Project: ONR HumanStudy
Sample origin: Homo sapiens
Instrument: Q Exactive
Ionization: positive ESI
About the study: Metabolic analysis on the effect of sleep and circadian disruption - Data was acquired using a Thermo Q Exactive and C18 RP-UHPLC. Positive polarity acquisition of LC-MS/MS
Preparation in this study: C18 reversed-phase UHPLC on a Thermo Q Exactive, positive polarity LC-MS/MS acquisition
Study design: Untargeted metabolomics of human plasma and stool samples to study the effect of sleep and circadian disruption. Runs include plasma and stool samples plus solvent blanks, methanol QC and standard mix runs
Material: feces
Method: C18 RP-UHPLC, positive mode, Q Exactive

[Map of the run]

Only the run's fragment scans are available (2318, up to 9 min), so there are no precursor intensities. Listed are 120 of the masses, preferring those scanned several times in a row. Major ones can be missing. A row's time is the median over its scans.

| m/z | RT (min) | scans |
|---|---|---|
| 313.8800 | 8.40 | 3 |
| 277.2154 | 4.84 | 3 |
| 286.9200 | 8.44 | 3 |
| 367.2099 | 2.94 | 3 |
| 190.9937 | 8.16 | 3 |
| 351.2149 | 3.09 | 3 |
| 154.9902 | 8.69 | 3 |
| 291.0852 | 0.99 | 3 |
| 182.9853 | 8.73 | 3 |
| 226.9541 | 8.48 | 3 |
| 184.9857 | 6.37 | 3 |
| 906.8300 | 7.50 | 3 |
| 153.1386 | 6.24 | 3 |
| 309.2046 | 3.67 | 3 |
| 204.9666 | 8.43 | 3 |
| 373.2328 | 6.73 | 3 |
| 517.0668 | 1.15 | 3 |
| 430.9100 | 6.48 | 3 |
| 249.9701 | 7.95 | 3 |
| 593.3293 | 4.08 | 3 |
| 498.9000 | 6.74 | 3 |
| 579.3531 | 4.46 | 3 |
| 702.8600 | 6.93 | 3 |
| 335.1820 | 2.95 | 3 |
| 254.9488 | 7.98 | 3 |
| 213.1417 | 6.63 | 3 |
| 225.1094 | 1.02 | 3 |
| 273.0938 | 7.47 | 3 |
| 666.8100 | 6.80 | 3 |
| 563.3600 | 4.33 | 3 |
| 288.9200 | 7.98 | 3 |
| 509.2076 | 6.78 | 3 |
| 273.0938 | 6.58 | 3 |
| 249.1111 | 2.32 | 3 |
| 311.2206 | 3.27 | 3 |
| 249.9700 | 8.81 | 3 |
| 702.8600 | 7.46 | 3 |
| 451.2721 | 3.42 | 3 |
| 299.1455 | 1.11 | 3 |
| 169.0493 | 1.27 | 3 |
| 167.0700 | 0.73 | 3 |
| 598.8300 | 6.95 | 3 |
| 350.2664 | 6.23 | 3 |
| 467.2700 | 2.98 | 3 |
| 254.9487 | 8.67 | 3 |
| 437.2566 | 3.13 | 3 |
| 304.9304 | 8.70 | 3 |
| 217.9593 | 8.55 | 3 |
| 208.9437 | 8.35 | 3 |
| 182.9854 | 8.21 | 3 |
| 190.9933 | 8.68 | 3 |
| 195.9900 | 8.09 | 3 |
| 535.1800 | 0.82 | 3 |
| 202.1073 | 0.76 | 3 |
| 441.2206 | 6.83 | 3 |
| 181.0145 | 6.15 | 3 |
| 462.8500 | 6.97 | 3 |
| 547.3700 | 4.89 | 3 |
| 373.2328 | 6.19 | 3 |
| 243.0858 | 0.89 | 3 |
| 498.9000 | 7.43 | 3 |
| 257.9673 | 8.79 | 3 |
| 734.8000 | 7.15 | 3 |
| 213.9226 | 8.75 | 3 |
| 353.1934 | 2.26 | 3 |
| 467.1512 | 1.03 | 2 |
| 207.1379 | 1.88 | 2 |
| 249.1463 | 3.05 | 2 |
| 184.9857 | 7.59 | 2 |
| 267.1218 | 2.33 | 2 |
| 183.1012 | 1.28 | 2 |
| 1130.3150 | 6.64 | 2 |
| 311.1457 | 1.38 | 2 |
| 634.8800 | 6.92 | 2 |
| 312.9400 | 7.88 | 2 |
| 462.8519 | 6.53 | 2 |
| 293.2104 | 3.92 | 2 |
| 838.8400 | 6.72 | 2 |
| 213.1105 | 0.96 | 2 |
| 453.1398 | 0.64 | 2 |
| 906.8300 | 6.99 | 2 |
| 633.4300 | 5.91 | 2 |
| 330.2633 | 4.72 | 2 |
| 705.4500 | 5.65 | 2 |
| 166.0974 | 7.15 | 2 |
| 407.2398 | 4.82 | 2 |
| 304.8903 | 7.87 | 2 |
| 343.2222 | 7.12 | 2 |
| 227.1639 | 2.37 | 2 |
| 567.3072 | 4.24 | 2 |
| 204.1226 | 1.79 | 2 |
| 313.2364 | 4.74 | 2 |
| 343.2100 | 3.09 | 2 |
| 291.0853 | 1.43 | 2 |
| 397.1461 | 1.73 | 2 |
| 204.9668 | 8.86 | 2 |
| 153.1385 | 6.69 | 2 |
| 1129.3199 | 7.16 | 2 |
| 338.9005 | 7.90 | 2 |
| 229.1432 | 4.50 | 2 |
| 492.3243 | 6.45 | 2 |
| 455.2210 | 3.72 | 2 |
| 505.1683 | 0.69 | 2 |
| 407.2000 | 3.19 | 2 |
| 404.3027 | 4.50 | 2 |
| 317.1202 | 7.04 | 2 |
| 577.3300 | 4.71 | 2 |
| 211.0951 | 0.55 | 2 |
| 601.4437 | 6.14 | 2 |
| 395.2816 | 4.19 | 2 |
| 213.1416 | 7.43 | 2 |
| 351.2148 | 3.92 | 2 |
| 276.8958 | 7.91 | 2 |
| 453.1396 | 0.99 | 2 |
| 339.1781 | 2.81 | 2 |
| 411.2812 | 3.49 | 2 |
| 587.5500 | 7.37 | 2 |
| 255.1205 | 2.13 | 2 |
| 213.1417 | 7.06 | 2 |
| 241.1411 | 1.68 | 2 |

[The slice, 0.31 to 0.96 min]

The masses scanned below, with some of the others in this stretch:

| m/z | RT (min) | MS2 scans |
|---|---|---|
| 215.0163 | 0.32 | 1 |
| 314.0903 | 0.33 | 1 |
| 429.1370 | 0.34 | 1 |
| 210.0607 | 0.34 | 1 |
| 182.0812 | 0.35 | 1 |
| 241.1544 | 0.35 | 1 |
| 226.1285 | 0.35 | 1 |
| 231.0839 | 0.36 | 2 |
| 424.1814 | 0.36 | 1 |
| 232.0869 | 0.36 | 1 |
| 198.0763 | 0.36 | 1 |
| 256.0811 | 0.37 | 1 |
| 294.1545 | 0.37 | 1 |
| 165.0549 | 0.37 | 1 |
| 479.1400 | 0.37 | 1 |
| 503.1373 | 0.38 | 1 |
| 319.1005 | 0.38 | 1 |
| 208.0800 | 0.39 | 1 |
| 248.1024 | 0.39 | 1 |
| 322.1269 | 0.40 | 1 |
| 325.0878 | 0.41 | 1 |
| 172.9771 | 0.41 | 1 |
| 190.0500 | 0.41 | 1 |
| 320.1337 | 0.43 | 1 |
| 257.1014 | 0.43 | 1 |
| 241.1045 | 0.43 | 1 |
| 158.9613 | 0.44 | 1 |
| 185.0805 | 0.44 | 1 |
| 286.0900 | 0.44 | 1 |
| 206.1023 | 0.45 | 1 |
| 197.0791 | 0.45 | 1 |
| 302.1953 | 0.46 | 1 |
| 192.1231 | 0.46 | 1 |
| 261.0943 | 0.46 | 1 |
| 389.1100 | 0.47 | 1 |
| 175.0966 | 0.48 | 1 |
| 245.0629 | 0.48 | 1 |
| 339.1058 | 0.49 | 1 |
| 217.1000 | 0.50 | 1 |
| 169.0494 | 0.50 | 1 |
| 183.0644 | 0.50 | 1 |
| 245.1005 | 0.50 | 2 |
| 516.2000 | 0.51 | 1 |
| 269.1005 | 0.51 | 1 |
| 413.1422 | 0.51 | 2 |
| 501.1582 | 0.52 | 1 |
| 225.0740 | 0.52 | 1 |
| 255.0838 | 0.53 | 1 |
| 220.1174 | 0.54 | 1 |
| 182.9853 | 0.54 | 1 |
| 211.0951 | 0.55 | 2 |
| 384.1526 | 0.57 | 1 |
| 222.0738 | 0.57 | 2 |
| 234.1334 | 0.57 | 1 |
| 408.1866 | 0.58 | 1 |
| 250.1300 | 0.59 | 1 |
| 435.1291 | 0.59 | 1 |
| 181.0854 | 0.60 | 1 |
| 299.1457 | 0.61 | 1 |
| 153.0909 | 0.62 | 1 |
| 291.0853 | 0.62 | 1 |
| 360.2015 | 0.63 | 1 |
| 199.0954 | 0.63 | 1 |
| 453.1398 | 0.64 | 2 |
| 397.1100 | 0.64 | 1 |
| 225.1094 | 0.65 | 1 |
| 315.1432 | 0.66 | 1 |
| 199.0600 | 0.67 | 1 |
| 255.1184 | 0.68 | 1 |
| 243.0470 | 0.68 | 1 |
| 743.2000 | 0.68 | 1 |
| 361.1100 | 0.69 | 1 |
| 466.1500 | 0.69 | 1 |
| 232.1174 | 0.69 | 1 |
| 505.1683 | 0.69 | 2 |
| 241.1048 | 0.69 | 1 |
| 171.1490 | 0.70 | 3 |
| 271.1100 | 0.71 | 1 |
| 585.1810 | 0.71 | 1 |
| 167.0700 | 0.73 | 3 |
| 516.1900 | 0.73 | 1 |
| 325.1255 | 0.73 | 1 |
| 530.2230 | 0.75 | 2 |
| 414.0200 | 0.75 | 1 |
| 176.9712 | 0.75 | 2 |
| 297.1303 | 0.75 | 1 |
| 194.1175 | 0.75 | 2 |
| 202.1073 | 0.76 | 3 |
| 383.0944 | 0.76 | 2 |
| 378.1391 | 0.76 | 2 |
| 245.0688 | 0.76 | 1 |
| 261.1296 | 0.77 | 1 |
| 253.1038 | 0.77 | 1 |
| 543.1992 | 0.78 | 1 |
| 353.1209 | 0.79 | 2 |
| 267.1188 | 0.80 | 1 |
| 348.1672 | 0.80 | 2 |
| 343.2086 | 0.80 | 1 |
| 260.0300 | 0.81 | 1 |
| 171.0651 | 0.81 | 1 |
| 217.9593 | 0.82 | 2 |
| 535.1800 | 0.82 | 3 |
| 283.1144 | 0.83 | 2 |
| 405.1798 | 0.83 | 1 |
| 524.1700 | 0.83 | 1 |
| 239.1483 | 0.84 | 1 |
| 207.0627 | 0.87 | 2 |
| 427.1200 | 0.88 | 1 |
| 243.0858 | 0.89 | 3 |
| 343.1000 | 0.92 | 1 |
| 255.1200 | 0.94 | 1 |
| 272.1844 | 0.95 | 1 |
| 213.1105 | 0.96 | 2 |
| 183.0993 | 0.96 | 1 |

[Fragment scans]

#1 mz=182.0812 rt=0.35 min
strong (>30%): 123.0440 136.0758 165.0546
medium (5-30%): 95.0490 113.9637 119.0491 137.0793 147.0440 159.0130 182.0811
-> Formula C9H11NO3, ion [M+H]+. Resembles Tyrosine (NC(Cc1ccc(O)cc1)C(=O)O) but not peak for peak; possibly an isomer.
Peak assignments: m/z 95.0490 C6H7O+ (loss of C3H5NO2); m/z 119.0491 C8H7O+ (loss of CH5NO2); m/z 123.0440 C7H7O2+ (loss of C2H5NO); m/z 136.0758 C8H10NO+ (loss of CH2O2); m/z 147.0440 C9H7O2+ (loss of H2O + NH3); m/z 165.0546 C9H9O3+ (loss of NH3); m/z 182.0811 C9H12NO3+ (precursor)

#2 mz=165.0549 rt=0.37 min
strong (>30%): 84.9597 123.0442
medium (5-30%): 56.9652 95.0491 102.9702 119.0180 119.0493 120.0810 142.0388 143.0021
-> Elutes with scan 1, and together they fit one molecule, C9H11NO3, as [M+H]+ there and [M+H-NH3]+ here. From this scan alone: Losses from the precursor: C2H2O to 123.0442, CH2O2 to 119.0493.

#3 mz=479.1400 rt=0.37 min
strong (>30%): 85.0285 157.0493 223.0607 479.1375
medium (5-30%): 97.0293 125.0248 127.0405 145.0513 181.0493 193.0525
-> Small ions: 97.0293 C5H5O2+, 85.0285 C4H5O2+.

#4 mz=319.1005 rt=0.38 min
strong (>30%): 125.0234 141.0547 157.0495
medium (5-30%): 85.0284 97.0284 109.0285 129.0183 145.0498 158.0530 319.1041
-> Losses from the precursor: C6H10O5 to 157.0495. Small ions: 85.0284 C4H5O2+. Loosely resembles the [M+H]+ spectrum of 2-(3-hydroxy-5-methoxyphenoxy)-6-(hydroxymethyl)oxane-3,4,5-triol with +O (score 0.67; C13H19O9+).

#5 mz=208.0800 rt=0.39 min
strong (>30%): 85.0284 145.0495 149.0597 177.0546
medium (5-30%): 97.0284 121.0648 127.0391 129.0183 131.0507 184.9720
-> Tentative composition C7H14NO6+. The call may need more than this one scan. (p = 0.55).
Peak assignments: m/z 85.0284 C4H5O2+ (loss of C3H9NO4); m/z 97.0284 C5H5O2+; m/z 127.0391 C6H7O3+; m/z 129.0183 C5H5O4+; m/z 145.0495 C6H9O4+ (loss of CH5NO2)

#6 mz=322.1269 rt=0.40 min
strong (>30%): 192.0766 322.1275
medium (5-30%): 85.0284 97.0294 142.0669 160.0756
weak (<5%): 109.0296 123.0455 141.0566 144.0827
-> C16H20NO6+; most likely C16H19NO6 as [M+H]+. No structure assigned. A better scan would help confirm this. (p = 0.72).
Peak assignments: m/z 85.0284 C4H5O2+; m/z 97.0294 C5H5O2+; m/z 109.0296 C6H5O2+; m/z 160.0756 C10H10NO+ (loss of C6H10O5); m/z 192.0766 C11H12O3+•; m/z 322.1275 C16H20NO6+ (precursor)

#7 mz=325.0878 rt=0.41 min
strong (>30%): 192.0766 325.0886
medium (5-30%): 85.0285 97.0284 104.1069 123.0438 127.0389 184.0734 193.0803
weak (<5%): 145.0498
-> Tentative composition C13H18NaO8+. A better scan would help confirm this. (p = 0.78).
Peak assignments: m/z 85.0285 C4H5O2+; m/z 97.0284 C5H5O2+; m/z 123.0438 C7H7O2+; m/z 127.0389 C6H7O3+ (loss of C7H11NaO5); m/z 145.0498 C6H9O4+ (loss of C7H9NaO4); m/z 325.0886 C13H18NaO8+ (precursor)

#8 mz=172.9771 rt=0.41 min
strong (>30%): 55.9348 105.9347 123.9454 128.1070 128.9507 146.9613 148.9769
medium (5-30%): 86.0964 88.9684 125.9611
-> Probably not a sample metabolite as such: iron adduct ion, FeC4H7NO3+. (p = 0.96)

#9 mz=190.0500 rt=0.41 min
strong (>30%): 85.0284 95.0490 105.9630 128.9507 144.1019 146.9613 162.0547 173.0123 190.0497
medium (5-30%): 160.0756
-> C10H8NO3+; most likely C10H7NO3 as [M+H]+. No structure assigned. Much of the strong signal is not assigned to this ion.

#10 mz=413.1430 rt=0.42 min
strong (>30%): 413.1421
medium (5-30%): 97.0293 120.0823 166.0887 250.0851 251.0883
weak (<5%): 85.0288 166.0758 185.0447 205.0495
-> Losses from the precursor: C6H10O5 to 251.0883. Small ions: 97.0293 C5H5O2+, 85.0288 C4H5O2+.

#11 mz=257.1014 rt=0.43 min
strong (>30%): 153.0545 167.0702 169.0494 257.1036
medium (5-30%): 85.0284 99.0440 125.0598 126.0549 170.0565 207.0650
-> Tentative composition C12H17O6+. (p = 0.56).
Peak assignments: m/z 85.0284 C4H5O2+ (loss of C8H12O4); m/z 99.0440 C5H7O2+ (loss of C7H10O4); m/z 125.0598 C7H9O2+ (loss of C5H8O4); m/z 153.0545 C8H9O3+ (loss of C4H8O3); m/z 167.0702 C9H11O3+ (loss of C3H6O3); m/z 169.0494 C8H9O4+ (loss of C4H8O2); m/z 170.0565 C8H10O4+•; m/z 207.0650 C11H11O4+; m/z 257.1036 C12H17O6+ (precursor)

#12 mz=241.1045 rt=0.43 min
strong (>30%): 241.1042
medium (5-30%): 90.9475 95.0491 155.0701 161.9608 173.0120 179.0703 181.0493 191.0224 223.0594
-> No confident match or formula.

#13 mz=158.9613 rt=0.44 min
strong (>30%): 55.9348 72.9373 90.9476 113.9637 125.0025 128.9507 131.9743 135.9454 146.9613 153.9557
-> Likely salt cluster ion. (p = 0.80)

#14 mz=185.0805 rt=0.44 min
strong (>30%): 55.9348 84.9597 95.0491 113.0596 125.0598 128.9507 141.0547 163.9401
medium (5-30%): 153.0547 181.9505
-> C9H13O4+; most likely C9H12O4 as [M+H]+. No structure assigned. (p = 0.82).
Peak assignments: m/z 95.0491 C6H7O+ (loss of C3H6O3); m/z 113.0596 C6H9O2+ (loss of C3H4O2); m/z 125.0598 C7H9O2+ (loss of C2H4O2); m/z 141.0547 C7H9O3+ (loss of C2H4O); m/z 153.0547 C8H9O3+ (loss of CH4O)

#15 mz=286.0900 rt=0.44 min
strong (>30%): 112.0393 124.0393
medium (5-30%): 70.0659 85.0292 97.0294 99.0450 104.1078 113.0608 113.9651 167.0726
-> Tentative composition C12H16NO7+. A better scan would help confirm this. (p = 0.75).
Peak assignments: m/z 70.0659 C4H8N+; m/z 85.0292 C4H5O2+; m/z 97.0294 C5H5O2+ (loss of C7H11NO5); m/z 99.0450 C5H7O2+ (loss of C7H9NO5); m/z 112.0393 C5H6NO2+ (loss of C7H10O5); m/z 113.0608 C6H9O2+ (loss of C6H7NO5); m/z 124.0393 C6H6NO2+ (loss of C6H10O5)

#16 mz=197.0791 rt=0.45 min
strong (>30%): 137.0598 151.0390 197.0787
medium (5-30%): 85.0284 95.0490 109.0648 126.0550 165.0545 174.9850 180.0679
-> Small ions: 85.0284 C4H5O2+.

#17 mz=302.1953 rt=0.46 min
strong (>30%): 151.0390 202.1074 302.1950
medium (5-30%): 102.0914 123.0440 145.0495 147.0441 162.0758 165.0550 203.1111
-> Tentative composition C15H28NO5+. (p = 0.56).
Peak assignments: m/z 102.0914 C5H12NO+; m/z 123.0440 C7H7O2+; m/z 145.0495 C6H9O4+ (loss of C9H19NO); m/z 147.0441 C9H7O2+; m/z 151.0390 C8H7O3+; m/z 162.0758 C6H12NO4+ (loss of C9H16O); m/z 165.0550 C9H9O3+; m/z 202.1074 C9H16NO4+ (loss of C6H12O); m/z 302.1950 C15H28NO5+ (precursor)
Structure candidates for C15H27NO5 [M+H]+, most likely first: CC1(C)CC(O)CC(C)(C)N1CCOC(=O)CCC(=O)O 22%; CC1(C)CC(O)CC(C)(C)N1CCOC(=O)CCOC=O 8%; something else 70%

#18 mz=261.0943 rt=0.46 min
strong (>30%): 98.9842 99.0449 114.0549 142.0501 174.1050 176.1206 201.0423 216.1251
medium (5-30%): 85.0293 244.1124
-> Small ions: 142.0501 C6H8NO3+, 114.0549 C5H8NO2+, 99.0449 C5H7O2+, 85.0293 C4H5O2+.

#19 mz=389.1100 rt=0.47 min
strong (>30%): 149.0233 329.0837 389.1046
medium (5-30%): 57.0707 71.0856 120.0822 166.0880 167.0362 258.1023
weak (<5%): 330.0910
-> Small ions: 71.0856 C5H11+, 57.0707 C4H9+.

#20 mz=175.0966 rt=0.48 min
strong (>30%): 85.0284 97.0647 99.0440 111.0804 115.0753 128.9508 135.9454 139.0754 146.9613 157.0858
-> Tentative composition C8H15O4+. (p = 0.81).
Peak assignments: m/z 85.0284 C4H5O2+ (loss of C4H10O2); m/z 97.0647 C6H9O+ (loss of C2H6O3); m/z 99.0440 C5H7O2+ (loss of C3H8O2); m/z 111.0804 C7H11O+ (loss of CH2O2 + H2O); m/z 115.0753 C6H11O2+ (loss of C2H4O2); m/z 139.0754 C8H11O2+ (loss of 2 H2O); m/z 157.0858 C8H13O3+ (loss of H2O)

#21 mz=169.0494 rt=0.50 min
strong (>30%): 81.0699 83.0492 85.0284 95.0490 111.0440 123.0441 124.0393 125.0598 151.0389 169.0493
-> C8H9O4+; most likely C8H8O4 as [M+H]+. No structure assigned. (p = 0.78).
Peak assignments: m/z 81.0699 C6H9+ (loss of C2O4); m/z 83.0492 C5H7O+ (loss of C3H2O3); m/z 85.0284 C4H5O2+ (loss of C4H4O2); m/z 95.0490 C6H7O+ (loss of C2H2O3); m/z 111.0440 C6H7O2+ (loss of C2H2O2); m/z 123.0441 C7H7O2+ (loss of CH2O2); m/z 125.0598 C7H9O2+ (loss of CO2); m/z 151.0389 C8H7O3+ (loss of H2O); m/z 169.0493 C8H9O4+ (precursor)

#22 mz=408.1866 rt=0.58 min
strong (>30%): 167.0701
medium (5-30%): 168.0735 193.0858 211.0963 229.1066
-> [M+NH4]+ of C17H26O10; a weak lead is COc1cc(CC(O)CO)cc(OC)c1OC1OC(CO)C(O)C(O)C1O or something close to it. (p = 0.53).
Peak assignments: m/z 167.0701 C9H11O3+; m/z 193.0858 C11H13O3+; m/z 211.0963 C11H15O4+ (loss of C6H15NO6); m/z 229.1066 C11H17O5+ (loss of C6H13NO5)

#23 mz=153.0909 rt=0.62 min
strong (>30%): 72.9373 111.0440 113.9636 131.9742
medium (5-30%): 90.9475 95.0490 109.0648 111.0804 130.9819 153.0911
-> The ion is C9H13O2+. Much of the strong signal is not assigned to this ion.

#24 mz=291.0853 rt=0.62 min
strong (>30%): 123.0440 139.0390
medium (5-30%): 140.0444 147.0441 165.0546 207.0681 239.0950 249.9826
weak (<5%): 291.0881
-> Level 3: C15H14O6 | [M+H]+ | epicatechin or isomer | Oc1cc(O)c2c(c1)OC(c1ccc(O)c(O)c1)C(O)C2 Could also be 3`,4,4`,5,7-Pentahydroxyflavan (Oc1cc(O)c2c(c1)OC(c1ccc(O)c(O)c1)CC2O).
Peak assignments: m/z 123.0440 C7H7O2+ (loss of C8H8O4); m/z 139.0390 C7H7O3+ (loss of C8H8O3); m/z 147.0441 C9H7O2+ (loss of C6H8O4); m/z 165.0546 C9H9O3+ (loss of C6H6O3); m/z 291.0881 C15H15O6+ (precursor)

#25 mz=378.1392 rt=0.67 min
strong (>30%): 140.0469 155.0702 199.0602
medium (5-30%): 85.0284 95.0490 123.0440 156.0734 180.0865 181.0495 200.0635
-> Glucosyringic acid, COc1cc(C(=O)O)cc(OC)c1OC1OC(CO)C(O)C(O)C1O or a close isomer (C15H20O10, [M+NH4]+). (p = 0.94).
Peak assignments: m/z 85.0284 C4H5O2+; m/z 95.0490 C6H7O+; m/z 123.0440 C7H7O2+; m/z 140.0469 C7H8O3+•; m/z 155.0702 C8H11O3+; m/z 180.0865 C6H14NO5+ (loss of C9H10O5); m/z 181.0495 C9H9O4+ (loss of C6H15NO6); m/z 199.0602 C9H11O5+ (loss of C6H13NO5)
Structure candidates for C15H20O10 [M+NH4]+, most likely first: Glucosyringic acid, COc1cc(C(=O)O)cc(OC)c1OC1OC(CO)C(O)C(O)C1O 40%; Benzoic acid + 1O, 2MeO, O-Hex, COc1cc(C(=O)OC2OC(CO)C(O)C(O)C2O)cc(OC)c1O 12%; something else 48%

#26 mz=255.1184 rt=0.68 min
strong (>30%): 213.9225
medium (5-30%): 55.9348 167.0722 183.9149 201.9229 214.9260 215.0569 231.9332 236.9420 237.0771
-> Not annotated.

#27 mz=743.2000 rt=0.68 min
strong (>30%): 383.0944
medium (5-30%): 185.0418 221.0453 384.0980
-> Elutes with scan 25, and the two masses fit one molecule, C15H20O10, as [M+NH4]+ there and [2M+Na]+ here. That would make the ion C30H40NaO20+.
Peak assignments: m/z 185.0418 C6H10NaO5+; m/z 221.0453 C11H9O5+

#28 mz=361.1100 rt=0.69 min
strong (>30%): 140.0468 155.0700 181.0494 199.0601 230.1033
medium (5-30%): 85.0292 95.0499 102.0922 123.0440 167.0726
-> Comes out with scan 25, and together they fit one molecule, C15H20O10, as [M+NH4]+ there and [M+H]+ here. Going by this scan only: Small ions: 102.0922 C5H12NO+, 95.0499 C6H7O+, 85.0292 C4H5O2+.

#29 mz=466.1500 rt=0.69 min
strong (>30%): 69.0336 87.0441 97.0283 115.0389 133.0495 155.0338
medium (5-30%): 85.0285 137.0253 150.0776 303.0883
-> Small ions: 115.0389 C5H7O3+, 87.0441 C4H7O2+, 85.0285 C4H5O2+.

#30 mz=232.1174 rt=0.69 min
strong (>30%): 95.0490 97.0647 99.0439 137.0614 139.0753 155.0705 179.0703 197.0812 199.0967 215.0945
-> The ion is C10H18NO5+. (p = 1.00).
Peak assignments: m/z 95.0490 C6H7O+ (loss of C4H11NO4); m/z 97.0647 C6H9O+ (loss of C4H9NO4); m/z 99.0439 C5H7O2+ (loss of C5H11NO3); m/z 139.0753 C8H11O2+ (loss of C2H7NO3); m/z 155.0705 C8H11O3+ (loss of C2H7NO2); m/z 179.0703 C10H11O3+ (loss of 2 H2O + NH3); m/z 197.0812 C10H13O4+ (loss of H2O + NH3)

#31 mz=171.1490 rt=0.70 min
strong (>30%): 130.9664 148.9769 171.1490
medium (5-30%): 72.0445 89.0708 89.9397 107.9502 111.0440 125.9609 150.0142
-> Tentative composition C9H19N2O+. Much of the strong signal is not assigned to this ion.

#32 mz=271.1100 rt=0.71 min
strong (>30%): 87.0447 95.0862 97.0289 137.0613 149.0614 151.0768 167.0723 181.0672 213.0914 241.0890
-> Small ions: 97.0289 C5H5O2+, 95.0862 C7H11+, 87.0447 C4H7O2+.

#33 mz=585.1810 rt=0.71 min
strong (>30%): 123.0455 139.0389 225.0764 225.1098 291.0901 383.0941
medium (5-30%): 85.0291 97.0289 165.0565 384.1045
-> The ion is C26H33O15+. A better scan would help confirm this.

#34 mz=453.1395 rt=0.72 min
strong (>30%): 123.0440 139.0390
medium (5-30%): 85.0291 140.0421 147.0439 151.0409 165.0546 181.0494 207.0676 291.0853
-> [M+H]+ of C21H24O11; a weak lead is Catechin 7-O-glucopyranoside, OCC1OC(Oc2cc(O)c3c(c2)OC(c2ccc(O)c(O)c2)C(O)C3)C(O)C(O)C1O or something close to it. (p = 0.50).
Peak assignments: m/z 85.0291 C4H5O2+; m/z 123.0440 C7H7O2+; m/z 139.0390 C7H7O3+; m/z 147.0439 C9H7O2+; m/z 165.0546 C9H9O3+; m/z 181.0494 C9H9O4+; m/z 291.0853 C15H15O6+ (loss of C6H10O5)

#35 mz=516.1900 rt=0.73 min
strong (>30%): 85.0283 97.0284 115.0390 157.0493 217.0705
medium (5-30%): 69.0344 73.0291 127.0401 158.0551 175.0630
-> C19H34NO15+; most likely C19H30O15 as [M+NH4]+. No structure assigned. (p = 0.98).
Peak assignments: m/z 69.0344 C4H5O+; m/z 73.0291 C3H5O2+; m/z 85.0283 C4H5O2+; m/z 97.0284 C5H5O2+; m/z 115.0390 C5H7O3+; m/z 127.0401 C6H7O3+; m/z 157.0493 C7H9O4+; m/z 175.0630 C10H9NO2+•; m/z 217.0705 C9H13O6+

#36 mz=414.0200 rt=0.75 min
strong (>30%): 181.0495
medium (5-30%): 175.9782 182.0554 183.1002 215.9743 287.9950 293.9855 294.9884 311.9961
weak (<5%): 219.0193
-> Not annotated.

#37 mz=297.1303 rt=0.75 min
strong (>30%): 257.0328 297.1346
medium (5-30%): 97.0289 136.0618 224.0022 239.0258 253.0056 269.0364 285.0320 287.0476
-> Small ions: 97.0289 C5H5O2+.

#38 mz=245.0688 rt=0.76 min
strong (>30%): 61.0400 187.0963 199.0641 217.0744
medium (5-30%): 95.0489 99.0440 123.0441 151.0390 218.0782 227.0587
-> Losses from the precursor: H2O to 227.0587, CO to 217.0744, CH2O2 to 199.0641. Candidate ion formulas, none certain: C8H13N4O3S+ 0.45.

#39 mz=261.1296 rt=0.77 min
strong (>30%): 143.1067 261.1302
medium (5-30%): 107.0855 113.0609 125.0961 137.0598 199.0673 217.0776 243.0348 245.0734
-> Small ions: 107.0855 C8H11+.

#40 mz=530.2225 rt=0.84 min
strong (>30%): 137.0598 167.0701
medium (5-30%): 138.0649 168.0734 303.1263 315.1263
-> C24H36NO12+; most likely C24H32O12 as [M+NH4]+. No structure assigned. (p = 0.99).
Peak assignments: m/z 137.0598 C8H9O2+; m/z 167.0701 C9H11O3+; m/z 303.1263 C10H23O10+; m/z 315.1263 C11H23O10+

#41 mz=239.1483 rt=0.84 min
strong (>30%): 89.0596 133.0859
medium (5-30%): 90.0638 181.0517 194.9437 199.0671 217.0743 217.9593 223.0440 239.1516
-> [M+H]+ of C10H22O6; a weak lead is pentaethylene glycol, OCCOCCOCCOCCOCCO or something close to it. (p = 0.58).
Peak assignments: m/z 89.0596 C4H9O2+ (loss of C6H14O4); m/z 133.0859 C6H13O3+ (loss of C4H10O3); m/z 239.1516 C10H23O6+ (precursor)
Structure candidates for C10H22O6 [M+H]+, most likely first: pentaethylene glycol, OCCOCCOCCOCCOCCO 43%; something else 57%

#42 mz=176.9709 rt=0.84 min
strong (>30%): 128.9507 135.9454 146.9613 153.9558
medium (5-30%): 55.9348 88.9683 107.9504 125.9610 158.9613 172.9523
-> Likely inorganic or metal-containing ion. (p = 0.80)

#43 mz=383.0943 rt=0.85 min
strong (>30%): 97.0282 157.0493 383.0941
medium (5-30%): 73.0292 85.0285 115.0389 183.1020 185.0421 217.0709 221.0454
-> Comes out with scan 25, and the two masses fit one molecule, C15H20O10, as [M+NH4]+ there and [M+Na]+ here. The ion is then C15H20NaO10+.
Peak assignments: m/z 73.0292 C3H5O2+; m/z 85.0285 C4H5O2+; m/z 97.0282 C5H5O2+; m/z 115.0389 C5H7O3+; m/z 157.0493 C7H9O4+; m/z 183.1020 C10H15O3+ (loss of C5H5NaO7); m/z 185.0421 C6H10NaO5+ (loss of C9H10O5); m/z 217.0709 C9H13O6+ (loss of C6H7NaO4); m/z 221.0454 C11H9O5+; m/z 383.0941 C15H20NaO10+ (precursor)

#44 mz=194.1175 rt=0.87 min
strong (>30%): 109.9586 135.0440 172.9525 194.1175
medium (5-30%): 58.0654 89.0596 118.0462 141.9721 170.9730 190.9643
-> C11H16NO2+; most likely C11H15NO2 as [M+H]+. No structure assigned. Much of the strong signal is not assigned to this ion.

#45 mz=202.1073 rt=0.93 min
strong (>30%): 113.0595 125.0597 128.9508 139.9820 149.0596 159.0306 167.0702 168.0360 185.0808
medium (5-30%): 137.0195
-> The ion is C9H16NO4+. (p = 1.00).
Peak assignments: m/z 113.0595 C6H9O2+ (loss of C3H7NO2); m/z 125.0597 C7H9O2+ (loss of C2H7NO2); m/z 149.0596 C9H9O2+ (loss of 2 H2O + NH3); m/z 167.0702 C9H11O3+ (loss of H2O + NH3); m/z 185.0808 C9H13O4+ (loss of NH3)

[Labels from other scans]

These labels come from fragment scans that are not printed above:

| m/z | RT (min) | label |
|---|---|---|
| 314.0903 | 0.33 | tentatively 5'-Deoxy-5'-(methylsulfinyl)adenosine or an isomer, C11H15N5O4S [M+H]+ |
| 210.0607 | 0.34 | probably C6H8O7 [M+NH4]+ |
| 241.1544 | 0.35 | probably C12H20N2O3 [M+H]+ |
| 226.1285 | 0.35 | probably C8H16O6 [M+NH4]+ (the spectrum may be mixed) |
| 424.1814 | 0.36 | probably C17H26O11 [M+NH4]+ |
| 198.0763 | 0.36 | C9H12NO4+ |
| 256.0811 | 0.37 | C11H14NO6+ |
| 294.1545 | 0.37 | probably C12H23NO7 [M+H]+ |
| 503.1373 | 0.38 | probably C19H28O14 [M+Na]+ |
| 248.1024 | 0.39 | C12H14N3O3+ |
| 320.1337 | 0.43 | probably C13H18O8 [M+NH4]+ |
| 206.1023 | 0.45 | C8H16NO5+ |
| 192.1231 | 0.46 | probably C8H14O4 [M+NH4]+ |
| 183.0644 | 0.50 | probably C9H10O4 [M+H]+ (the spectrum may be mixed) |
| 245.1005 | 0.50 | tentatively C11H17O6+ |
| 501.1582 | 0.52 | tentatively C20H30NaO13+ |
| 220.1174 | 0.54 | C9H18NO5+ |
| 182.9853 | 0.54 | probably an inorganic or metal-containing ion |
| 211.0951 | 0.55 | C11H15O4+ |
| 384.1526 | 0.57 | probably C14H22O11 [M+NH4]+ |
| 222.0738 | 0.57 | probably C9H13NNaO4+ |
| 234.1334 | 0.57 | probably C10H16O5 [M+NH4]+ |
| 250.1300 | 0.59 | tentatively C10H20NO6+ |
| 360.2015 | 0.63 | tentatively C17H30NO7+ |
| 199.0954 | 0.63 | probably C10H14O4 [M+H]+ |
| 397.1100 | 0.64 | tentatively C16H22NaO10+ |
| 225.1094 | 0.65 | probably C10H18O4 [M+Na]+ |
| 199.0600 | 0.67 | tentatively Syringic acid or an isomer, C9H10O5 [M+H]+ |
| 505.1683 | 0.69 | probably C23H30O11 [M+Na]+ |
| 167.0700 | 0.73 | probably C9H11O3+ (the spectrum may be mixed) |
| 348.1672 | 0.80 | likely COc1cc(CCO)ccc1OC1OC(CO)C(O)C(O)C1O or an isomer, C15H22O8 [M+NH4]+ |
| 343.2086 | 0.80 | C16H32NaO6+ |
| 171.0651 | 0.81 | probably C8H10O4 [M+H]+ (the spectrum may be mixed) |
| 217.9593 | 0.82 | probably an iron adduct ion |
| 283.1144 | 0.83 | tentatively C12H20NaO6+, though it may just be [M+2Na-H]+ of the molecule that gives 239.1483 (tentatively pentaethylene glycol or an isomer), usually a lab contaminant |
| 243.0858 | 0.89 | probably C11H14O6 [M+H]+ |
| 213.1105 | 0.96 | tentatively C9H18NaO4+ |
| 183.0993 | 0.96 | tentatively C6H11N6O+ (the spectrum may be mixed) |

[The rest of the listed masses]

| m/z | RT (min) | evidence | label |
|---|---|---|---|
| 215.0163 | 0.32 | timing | probably [M+Na]+ of the molecule that gives 210.0607 (C6H8O7) |
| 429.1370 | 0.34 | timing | probably [M+Na]+ of the molecule that gives 424.1814 (C17H26O11) |
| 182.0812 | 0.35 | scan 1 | tentatively Tyrosine or an isomer, C9H11NO3 [M+H]+ |
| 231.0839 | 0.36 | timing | probably [M+Na]+ of the molecule that gives 226.1285 (C8H16O6) |
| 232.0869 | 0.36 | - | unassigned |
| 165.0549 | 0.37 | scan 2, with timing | probably [M+H-NH3]+ of the molecule that gives 182.0812 (tentatively Tyrosine or an isomer) |
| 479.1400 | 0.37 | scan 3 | unassigned |
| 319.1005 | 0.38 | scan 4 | unassigned |
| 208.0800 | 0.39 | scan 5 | tentatively C7H14NO6+ |
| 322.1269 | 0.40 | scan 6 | probably C16H19NO6 [M+H]+ |
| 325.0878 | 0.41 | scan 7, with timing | probably [M+Na]+ of the molecule that gives 320.1337 (C13H18O8) |
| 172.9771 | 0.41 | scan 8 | probably an iron adduct ion |
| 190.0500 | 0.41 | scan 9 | probably C10H7NO3 [M+H]+ (the spectrum may be mixed) |
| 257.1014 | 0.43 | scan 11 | tentatively C12H17O6+ |
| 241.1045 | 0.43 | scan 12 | unassigned |
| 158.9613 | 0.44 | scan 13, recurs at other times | probably a salt cluster ion (perhaps background, or a peak's tail) |
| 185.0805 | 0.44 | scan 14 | probably C9H12O4 [M+H]+ |
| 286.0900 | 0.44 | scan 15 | tentatively C12H16NO7+ |
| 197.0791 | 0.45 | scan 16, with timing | probably [M+Na]+ of the molecule that gives 192.1231 (C8H14O4) |
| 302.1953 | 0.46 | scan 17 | tentatively C15H28NO5+ |
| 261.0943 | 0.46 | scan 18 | unassigned |
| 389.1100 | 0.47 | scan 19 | unassigned |
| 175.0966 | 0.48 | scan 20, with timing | probably [M+H]+ of the molecule that gives 192.1231 (C8H14O4) |
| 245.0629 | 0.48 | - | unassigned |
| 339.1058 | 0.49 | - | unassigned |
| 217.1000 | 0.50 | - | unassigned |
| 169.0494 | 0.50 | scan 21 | probably C8H8O4 [M+H]+ |
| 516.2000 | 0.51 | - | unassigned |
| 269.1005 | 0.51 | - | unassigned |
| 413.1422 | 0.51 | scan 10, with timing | probably [M+Na]+ of the molecule that gives 408.1866 (tentatively COc1cc(CC(O)CO)cc(OC)c1OC1OC(CO)C(O)C(O)C1O or an isomer) |
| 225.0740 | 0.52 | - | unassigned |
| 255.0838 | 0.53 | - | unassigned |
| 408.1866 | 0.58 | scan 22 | tentatively COc1cc(CC(O)CO)cc(OC)c1OC1OC(CO)C(O)C(O)C1O or an isomer, C17H26O10 [M+NH4]+ |
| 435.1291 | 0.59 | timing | probably [M+H-H2O]+ of the molecule that gives 453.1398 (tentatively Catechin 7-O-glucopyranoside or an isomer) |
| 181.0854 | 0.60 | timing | probably [M+H-H2O]+ of the molecule that gives 199.0954 (C10H14O4) |
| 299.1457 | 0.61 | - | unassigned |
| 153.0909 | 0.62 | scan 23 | probably C9H13O2+ (the spectrum may be mixed) |
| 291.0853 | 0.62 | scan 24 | tentatively epicatechin or an isomer, C15H14O6 [M+H]+ |
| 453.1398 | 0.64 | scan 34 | tentatively Catechin 7-O-glucopyranoside or an isomer, C21H24O11 [M+H]+ |
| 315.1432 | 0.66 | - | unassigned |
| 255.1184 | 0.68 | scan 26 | unassigned |
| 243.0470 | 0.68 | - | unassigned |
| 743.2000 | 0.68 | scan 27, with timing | probably [2M+Na]+ of the molecule that gives 378.1391 (Glucosyringic acid or an isomer) |
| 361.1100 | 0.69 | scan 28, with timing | probably [M+H]+ of the molecule that gives 378.1391 (Glucosyringic acid or an isomer) |
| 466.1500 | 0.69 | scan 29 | unassigned |
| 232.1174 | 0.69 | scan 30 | C10H18NO5+ |
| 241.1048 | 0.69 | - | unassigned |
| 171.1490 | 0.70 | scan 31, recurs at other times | tentatively C9H19N2O+ (the spectrum may be mixed) (perhaps background, or a peak's tail) |
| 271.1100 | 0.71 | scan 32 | unassigned |
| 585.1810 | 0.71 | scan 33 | probably C26H33O15+ |
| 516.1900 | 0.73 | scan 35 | probably C19H30O15 [M+NH4]+ |
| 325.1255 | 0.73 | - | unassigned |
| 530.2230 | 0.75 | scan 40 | probably C24H32O12 [M+NH4]+ |
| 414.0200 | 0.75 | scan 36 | unassigned |
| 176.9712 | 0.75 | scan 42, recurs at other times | probably an inorganic or metal-containing ion (perhaps background, or a peak's tail) |
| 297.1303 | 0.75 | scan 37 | unassigned |
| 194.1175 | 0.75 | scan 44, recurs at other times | probably C11H15NO2 [M+H]+ (the spectrum may be mixed) (perhaps background, or a peak's tail) |
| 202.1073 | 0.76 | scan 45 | C9H16NO4+ |
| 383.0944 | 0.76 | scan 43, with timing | probably [M+Na]+ of the molecule that gives 378.1391 (Glucosyringic acid or an isomer) |
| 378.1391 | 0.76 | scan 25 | Glucosyringic acid or an isomer, C15H20O10 [M+NH4]+ |
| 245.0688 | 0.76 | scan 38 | unassigned |
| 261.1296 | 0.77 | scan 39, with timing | probably [M+Na]+ of the molecule that gives 239.1483 (tentatively pentaethylene glycol or an isomer), usually a lab contaminant |
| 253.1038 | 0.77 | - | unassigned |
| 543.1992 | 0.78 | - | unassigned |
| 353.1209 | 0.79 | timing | probably [M+Na]+ of the molecule that gives 348.1672 (likely COc1cc(CCO)ccc1OC1OC(CO)C(O)C(O)C1O or an isomer) |
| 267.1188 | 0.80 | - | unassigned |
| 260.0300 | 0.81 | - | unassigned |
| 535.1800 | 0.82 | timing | probably [M+Na]+ of the molecule that gives 530.2230 (C24H32O12) |
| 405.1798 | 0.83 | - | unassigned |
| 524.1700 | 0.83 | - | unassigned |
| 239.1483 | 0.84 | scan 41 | tentatively pentaethylene glycol or an isomer, C10H22O6 [M+H]+, usually a lab contaminant |
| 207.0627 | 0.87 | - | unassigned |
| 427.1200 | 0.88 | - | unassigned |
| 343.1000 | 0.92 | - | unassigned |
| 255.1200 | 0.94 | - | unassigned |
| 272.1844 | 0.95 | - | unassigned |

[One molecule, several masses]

- At 0.34 min, 2 masses probably come from one molecule, C6H8O7: 210.0607 [M+NH4]+ and 215.0163 [M+Na]+.
- At 0.35 min, 2 masses probably come from one molecule, tentatively Tyrosine or an isomer (C9H11NO3): 182.0812 [M+H]+ and 165.0549 [M+H-NH3]+.
- At 0.35 min, 2 masses probably come from one molecule, C8H16O6: 226.1285 [M+NH4]+ and 231.0839 [M+Na]+.
- At 0.36 min, 2 masses probably come from one molecule, C17H26O11: 424.1814 [M+NH4]+ and 429.1370 [M+Na]+.
- At 0.43 min, 2 masses probably come from one molecule, C13H18O8: 320.1337 [M+NH4]+ and 325.0878 [M+Na]+.
- At 0.46 min, 3 masses probably come from one molecule, C8H14O4: 192.1231 [M+NH4]+, 175.0966 [M+H]+ and 197.0791 [M+Na]+.
- At 0.58 min, 2 masses probably come from one molecule, tentatively COc1cc(CC(O)CO)cc(OC)c1OC1OC(CO)C(O)C(O)C1O or an isomer (C17H26O10): 408.1866 [M+NH4]+ and 413.1422 [M+Na]+.
- At 0.63 min, 2 masses probably come from one molecule, C10H14O4: 199.0954 [M+H]+ and 181.0854 [M+H-H2O]+.
- At 0.64 min, 2 masses probably come from one molecule, tentatively Catechin 7-O-glucopyranoside or an isomer (C21H24O11): 453.1398 [M+H]+ and 435.1291 [M+H-H2O]+.
- At 0.75 min, 2 masses probably come from one molecule, C24H32O12: 530.2230 [M+NH4]+ and 535.1800 [M+Na]+.
- At 0.76 min, 4 masses probably come from one molecule, Glucosyringic acid or an isomer (C15H20O10): 378.1391 [M+NH4]+, 361.1100 [M+H]+, 383.0944 [M+Na]+ and 743.2000 [2M+Na]+.
- At 0.80 min, 2 masses probably come from one molecule, likely COc1cc(CCO)ccc1OC1OC(CO)C(O)C(O)C1O or an isomer (C15H22O8): 348.1672 [M+NH4]+ and 353.1209 [M+Na]+.
- At 0.84 min, 2 masses probably come from one molecule, tentatively pentaethylene glycol or an isomer (C10H22O6), usually a lab contaminant: 239.1483 [M+H]+ and 261.1296 [M+Na]+.